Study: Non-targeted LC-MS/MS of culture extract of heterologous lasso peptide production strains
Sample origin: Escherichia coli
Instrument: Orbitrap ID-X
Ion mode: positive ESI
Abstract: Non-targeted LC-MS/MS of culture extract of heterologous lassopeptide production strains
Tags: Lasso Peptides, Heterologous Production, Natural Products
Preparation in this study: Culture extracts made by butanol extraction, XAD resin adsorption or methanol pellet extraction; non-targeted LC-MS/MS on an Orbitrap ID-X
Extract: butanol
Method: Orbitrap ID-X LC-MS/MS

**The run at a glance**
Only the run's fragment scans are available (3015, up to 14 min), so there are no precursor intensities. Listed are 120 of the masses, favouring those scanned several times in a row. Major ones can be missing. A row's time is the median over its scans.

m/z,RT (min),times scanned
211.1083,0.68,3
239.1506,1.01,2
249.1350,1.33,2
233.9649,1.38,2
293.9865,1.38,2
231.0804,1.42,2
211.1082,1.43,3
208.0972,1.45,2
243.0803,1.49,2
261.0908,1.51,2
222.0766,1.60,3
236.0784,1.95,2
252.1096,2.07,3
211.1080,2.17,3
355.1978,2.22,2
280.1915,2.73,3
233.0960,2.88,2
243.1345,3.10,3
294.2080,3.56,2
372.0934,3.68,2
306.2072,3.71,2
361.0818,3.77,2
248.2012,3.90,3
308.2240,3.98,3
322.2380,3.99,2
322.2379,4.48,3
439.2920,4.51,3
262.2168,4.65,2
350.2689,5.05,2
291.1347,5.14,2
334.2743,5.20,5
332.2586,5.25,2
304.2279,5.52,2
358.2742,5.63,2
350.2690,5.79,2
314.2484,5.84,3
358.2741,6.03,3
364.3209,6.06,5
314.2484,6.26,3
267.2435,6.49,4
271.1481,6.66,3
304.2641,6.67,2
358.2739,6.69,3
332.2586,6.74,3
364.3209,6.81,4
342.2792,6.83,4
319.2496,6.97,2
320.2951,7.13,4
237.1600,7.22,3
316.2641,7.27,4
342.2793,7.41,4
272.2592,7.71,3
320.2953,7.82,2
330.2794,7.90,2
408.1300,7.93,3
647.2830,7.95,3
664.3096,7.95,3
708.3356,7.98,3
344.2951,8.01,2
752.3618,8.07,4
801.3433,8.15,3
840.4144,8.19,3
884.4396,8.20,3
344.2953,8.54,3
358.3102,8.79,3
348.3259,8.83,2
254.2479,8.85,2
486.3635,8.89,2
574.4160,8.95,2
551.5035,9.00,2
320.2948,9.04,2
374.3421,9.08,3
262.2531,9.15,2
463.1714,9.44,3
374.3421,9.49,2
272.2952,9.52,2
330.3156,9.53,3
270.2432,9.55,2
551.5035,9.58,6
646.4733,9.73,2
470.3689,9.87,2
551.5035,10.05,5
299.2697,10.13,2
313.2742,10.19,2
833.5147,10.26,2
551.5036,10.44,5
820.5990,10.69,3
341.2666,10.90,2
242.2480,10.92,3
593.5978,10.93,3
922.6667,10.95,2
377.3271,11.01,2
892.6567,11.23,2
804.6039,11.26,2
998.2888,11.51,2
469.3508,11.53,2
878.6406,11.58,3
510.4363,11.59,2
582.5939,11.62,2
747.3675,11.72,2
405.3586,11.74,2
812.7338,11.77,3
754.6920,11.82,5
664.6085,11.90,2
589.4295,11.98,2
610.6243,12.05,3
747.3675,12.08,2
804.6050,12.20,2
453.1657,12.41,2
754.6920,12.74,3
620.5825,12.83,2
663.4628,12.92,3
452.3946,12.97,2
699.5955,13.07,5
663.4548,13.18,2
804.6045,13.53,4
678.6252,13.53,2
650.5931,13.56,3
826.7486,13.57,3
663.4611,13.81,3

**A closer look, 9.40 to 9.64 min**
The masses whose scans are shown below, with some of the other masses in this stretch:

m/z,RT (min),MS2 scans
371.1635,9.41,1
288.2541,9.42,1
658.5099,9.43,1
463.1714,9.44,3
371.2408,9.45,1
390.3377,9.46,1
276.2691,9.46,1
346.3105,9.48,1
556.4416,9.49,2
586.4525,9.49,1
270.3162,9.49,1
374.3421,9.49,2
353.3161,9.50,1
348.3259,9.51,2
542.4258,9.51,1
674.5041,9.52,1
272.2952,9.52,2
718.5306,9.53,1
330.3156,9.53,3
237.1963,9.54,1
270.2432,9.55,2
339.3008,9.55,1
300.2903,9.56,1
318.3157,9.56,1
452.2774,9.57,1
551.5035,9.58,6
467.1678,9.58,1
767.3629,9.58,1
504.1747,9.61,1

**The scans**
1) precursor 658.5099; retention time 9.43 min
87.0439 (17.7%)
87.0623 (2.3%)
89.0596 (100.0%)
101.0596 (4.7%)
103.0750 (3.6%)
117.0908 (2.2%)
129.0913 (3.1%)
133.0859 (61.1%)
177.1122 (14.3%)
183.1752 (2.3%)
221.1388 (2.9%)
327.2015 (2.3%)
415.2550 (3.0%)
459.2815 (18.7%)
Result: C33H72NO11+; most likely C33H68O11 as [M+NH4]+. No structure assigned. Likely class: Organooxygen compounds.
Peak assignments: 87.0439: C4H7O2+; 89.0596: C4H9O2+; 101.0596: C5H9O2+; 133.0859: C6H13O3+; 177.1122: C8H17O4+
Chance of each structure for C33H68O11 [M+NH4]+: C13-Alcohol-10-ethoxylate, CCCCCCCCCCCCCOCCOCCOCCOCCOCCOCCOCCOCCOCCOCCO, p=23%; CCCCCCCCCCCC(C)OCCOCCOCCOCCOCCOCCOCCOCCOCCOCCO, p=20%; CC(C)CCCCCCCCCCOCCOCCOCCOCCOCCOCCOCCOCCOCCOCCO, p=5%; not listed, p=52%

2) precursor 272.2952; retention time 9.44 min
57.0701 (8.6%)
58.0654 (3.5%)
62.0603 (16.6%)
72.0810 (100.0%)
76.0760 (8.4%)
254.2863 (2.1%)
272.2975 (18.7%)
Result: Composition C17H38NO+; not identified further.
Peak assignments: 57.0701: C4H9+; 62.0603: C2H8NO+; 72.0810: C4H10N+; 76.0760: C3H10NO+; 272.2975: precursor

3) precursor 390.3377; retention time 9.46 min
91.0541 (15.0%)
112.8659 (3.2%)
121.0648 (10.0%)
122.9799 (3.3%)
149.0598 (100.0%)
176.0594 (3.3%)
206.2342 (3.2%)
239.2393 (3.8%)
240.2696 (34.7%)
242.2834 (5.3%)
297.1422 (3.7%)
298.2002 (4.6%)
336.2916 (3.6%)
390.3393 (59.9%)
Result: By mass alone: 121.0648 C8H9O+, 91.0541 C7H7+. No formula scored well. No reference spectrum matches.

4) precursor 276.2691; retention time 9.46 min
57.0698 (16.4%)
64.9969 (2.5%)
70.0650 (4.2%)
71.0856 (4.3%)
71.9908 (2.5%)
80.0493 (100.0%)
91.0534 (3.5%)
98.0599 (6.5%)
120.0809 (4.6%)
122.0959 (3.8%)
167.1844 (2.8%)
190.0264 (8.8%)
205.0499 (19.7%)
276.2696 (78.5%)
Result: Tentatively 1-tetradecylpyridin-1-ium, CCCCCCCCCCCCCC[n+]1ccccc1 or a related isomer (C19H34N, [M]+). Likely class: Pyridines and derivatives.
Peak assignments: 57.0698: C4H9+; 70.0650: C4H8N+; 71.0856: C5H11+; 80.0493: C5H6N+; 120.0809: C8H10N+; 276.2696: precursor

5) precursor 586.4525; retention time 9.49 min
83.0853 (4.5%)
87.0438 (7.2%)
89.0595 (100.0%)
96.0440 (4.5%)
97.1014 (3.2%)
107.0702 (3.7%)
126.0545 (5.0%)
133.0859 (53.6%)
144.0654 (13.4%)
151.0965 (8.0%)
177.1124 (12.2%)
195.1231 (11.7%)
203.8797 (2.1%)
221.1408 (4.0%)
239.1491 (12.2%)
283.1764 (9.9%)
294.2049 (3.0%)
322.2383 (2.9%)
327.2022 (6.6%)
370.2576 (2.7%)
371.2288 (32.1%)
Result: C29H64NO10+; most likely C29H60O10 as [M+NH4]+. No structure assigned.
Peak assignments: 83.0853: C6H11+; 87.0438: C4H7O2+; 89.0595: C4H9O2+; 133.0859: C6H13O3+; 151.0965: C6H15O4+; 177.1124: C8H17O4+; 195.1231: C8H19O5+; 239.1491: C10H23O6+

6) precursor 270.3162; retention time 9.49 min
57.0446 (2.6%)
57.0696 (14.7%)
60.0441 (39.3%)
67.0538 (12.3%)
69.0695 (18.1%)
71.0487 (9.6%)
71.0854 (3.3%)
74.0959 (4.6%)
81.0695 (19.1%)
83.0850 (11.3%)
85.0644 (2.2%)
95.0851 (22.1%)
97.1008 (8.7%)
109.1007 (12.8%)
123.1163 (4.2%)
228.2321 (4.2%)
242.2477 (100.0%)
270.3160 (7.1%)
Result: Ion formula probably C18H40N+. This spectrum alone may not be enough to confirm it. Much of the strong signal is not assigned to this ion.

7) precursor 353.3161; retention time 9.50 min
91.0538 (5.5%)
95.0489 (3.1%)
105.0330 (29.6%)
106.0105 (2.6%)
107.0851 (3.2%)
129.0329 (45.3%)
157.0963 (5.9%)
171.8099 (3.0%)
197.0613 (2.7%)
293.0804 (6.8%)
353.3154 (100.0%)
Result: Composition C21H41N2O2+; not identified further. This scan alone may not settle the call.

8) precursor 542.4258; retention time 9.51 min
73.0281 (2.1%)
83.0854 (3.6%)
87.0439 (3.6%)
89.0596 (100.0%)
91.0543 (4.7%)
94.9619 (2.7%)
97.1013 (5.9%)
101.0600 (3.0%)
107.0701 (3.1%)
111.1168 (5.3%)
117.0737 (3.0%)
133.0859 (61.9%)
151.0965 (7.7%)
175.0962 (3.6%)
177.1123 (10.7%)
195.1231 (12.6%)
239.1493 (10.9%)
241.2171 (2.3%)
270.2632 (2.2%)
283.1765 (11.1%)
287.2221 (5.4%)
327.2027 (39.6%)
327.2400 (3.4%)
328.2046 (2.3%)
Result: C27H60NO9+; most likely C27H56O9 as [M+NH4]+. No structure assigned.
Peak assignments: 89.0596: C4H9O2+; 91.0543: C7H7+; 97.1013: C7H13+; 111.1168: C8H15+; 133.0859: C6H13O3+; 151.0965: C6H15O4+; 177.1123: C8H17O4+; 195.1231: C8H19O5+; 239.1493: C10H23O6+; 283.1765: C15H25NO4+•; 287.2221: C16H31O4+
Chance of each structure for C27H56O9 [M+NH4]+: CCCCCCCCCCCOCCOCCOCCOCCOCCOCCOCCOCCO, p=13%; not listed, p=87%

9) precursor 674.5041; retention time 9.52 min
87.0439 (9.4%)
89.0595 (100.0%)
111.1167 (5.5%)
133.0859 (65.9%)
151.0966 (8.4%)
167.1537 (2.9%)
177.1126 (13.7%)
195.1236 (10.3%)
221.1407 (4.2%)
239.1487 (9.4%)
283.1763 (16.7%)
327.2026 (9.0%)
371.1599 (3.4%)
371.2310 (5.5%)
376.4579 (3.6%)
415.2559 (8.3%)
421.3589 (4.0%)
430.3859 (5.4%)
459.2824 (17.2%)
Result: Ion formula probably C33H72NO12+.
Peak assignments: 87.0439: C4H7O2+; 89.0595: C4H9O2+; 111.1167: C8H15+; 133.0859: C6H13O3+; 151.0966: C6H15O4+; 177.1126: C8H17O4+; 239.1487: C10H23O6+
Chance of each structure for C33H68O12 [M+NH4]+: CCCCCCCCCCCOCCOCCOCCOCCOCCOCCOCCOCCOCCOCCOCCO, p=22%; not listed, p=78%

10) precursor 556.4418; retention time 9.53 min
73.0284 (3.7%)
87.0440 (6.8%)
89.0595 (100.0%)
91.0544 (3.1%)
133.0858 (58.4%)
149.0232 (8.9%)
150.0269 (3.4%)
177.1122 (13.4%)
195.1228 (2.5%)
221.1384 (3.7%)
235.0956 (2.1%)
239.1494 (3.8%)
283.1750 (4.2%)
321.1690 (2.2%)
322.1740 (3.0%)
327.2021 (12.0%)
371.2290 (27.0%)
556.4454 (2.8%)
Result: Likely Octaethylene glycol monododecyl ether, CCCCCCCCCCCCOCCOCCOCCOCCOCCOCCOCCOCCO or a close isomer (C28H58O9, [M+NH4]+). Likely class: Organooxygen compounds.
Peak assignments: 87.0440: C4H7O2+; 89.0595: C4H9O2+; 133.0858: C6H13O3+; 149.0232: C8H5O3+; 177.1122: C8H17O4+; 283.1750: C12H27O7+; 327.2021: C14H31O8+; 556.4454: precursor

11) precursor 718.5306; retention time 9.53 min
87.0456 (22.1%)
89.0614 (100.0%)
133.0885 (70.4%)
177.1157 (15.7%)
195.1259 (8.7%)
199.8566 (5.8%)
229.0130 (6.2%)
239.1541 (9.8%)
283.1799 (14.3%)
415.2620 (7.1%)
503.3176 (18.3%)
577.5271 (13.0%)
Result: Ion formula probably C35H76NO13+.

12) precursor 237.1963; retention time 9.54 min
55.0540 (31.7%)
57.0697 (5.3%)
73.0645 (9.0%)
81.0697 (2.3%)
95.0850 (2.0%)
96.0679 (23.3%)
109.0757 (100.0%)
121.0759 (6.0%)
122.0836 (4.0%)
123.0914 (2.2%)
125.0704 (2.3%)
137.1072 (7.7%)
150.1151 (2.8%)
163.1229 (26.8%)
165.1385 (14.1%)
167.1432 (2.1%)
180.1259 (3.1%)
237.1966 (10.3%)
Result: Ion formula probably C14H25N2O+.
Peak assignments: 55.0540: C4H7+; 57.0697: C4H9+; 73.0645: C4H9O+; 109.0757: C6H9N2+; 121.0759: C7H9N2+; 137.1072: C8H13N2+; 163.1229: C10H15N2+; 165.1385: C10H17N2+; 237.1966: precursor

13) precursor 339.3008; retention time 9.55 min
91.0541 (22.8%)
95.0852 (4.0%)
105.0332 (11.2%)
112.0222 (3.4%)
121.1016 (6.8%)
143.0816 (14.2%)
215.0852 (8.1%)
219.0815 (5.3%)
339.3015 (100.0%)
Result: Ion formula probably C20H39N2O2+.
Peak assignments: 91.0541: C7H7+; 95.0852: C7H11+; 105.0332: C7H5O+; 121.1016: C9H13+; 143.0816: C6H11N2O2+; 339.3015: precursor

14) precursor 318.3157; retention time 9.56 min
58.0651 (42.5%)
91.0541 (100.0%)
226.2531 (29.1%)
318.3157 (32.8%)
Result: Likely Benzalkonium, CCCCCCCCCCCCC[N+](C)(C)Cc1ccccc1 or a close isomer (C22H40N, [M]+). Likely class: Benzene and substituted derivatives.
Peak assignments: 58.0651: C3H8N+; 91.0541: C7H7+; 226.2531: C15H32N+; 318.3157: precursor

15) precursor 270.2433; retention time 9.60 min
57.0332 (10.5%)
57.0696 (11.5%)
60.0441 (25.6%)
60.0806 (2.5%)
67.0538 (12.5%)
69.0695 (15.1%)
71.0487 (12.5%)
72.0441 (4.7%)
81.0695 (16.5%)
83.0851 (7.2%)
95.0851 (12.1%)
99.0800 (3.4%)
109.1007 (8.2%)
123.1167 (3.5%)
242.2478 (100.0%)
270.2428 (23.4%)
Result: C16H32NO2+; most likely C16H31NO2 as [M+H]+. No structure assigned.
Peak assignments: 57.0332: C3H5O+; 57.0696: C4H9+; 60.0441: C2H6NO+; 67.0538: C5H7+; 69.0695: C5H9+; 71.0487: C4H7O+; 72.0441: C3H6NO+; 81.0695: C6H9+; 83.0851: C6H11+; 95.0851: C7H11+; 109.1007: C8H13+; 242.2478: C15H32NO+; 270.2428: precursor

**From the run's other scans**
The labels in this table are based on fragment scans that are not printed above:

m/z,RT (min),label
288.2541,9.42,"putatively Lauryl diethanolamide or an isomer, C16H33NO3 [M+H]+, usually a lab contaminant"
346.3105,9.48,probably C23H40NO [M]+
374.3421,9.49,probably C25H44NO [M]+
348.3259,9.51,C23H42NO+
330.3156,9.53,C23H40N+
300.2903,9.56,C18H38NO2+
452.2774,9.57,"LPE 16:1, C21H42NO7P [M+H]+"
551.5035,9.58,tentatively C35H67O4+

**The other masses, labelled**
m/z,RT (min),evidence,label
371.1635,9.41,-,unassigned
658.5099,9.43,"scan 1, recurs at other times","probably C33H68O11 [M+NH4]+ (perhaps background, or a peak's tail)"
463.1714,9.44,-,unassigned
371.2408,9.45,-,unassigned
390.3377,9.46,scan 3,unassigned
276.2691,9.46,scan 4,"tentatively 1-tetradecylpyridin-1-ium or an isomer, C19H34N [M]+"
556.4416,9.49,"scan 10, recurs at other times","likely Octaethylene glycol monododecyl ether or an isomer, C28H58O9 [M+NH4]+, usually a lab contaminant (perhaps background, or a peak's tail)"
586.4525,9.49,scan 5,probably C29H60O10 [M+NH4]+
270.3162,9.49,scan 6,tentatively C18H40N+ (the spectrum may be mixed)
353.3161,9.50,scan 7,probably C21H41N2O2+
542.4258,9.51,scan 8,probably C27H56O9 [M+NH4]+
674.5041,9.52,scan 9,tentatively C33H72NO12+
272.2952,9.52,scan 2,C17H38NO+
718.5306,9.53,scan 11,tentatively C35H76NO13+
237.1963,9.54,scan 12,tentatively C14H25N2O+
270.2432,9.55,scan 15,probably C16H31NO2 [M+H]+
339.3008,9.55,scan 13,tentatively C20H39N2O2+
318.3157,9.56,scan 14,"likely Benzalkonium or an isomer, C22H40N [M]+, usually a lab contaminant"
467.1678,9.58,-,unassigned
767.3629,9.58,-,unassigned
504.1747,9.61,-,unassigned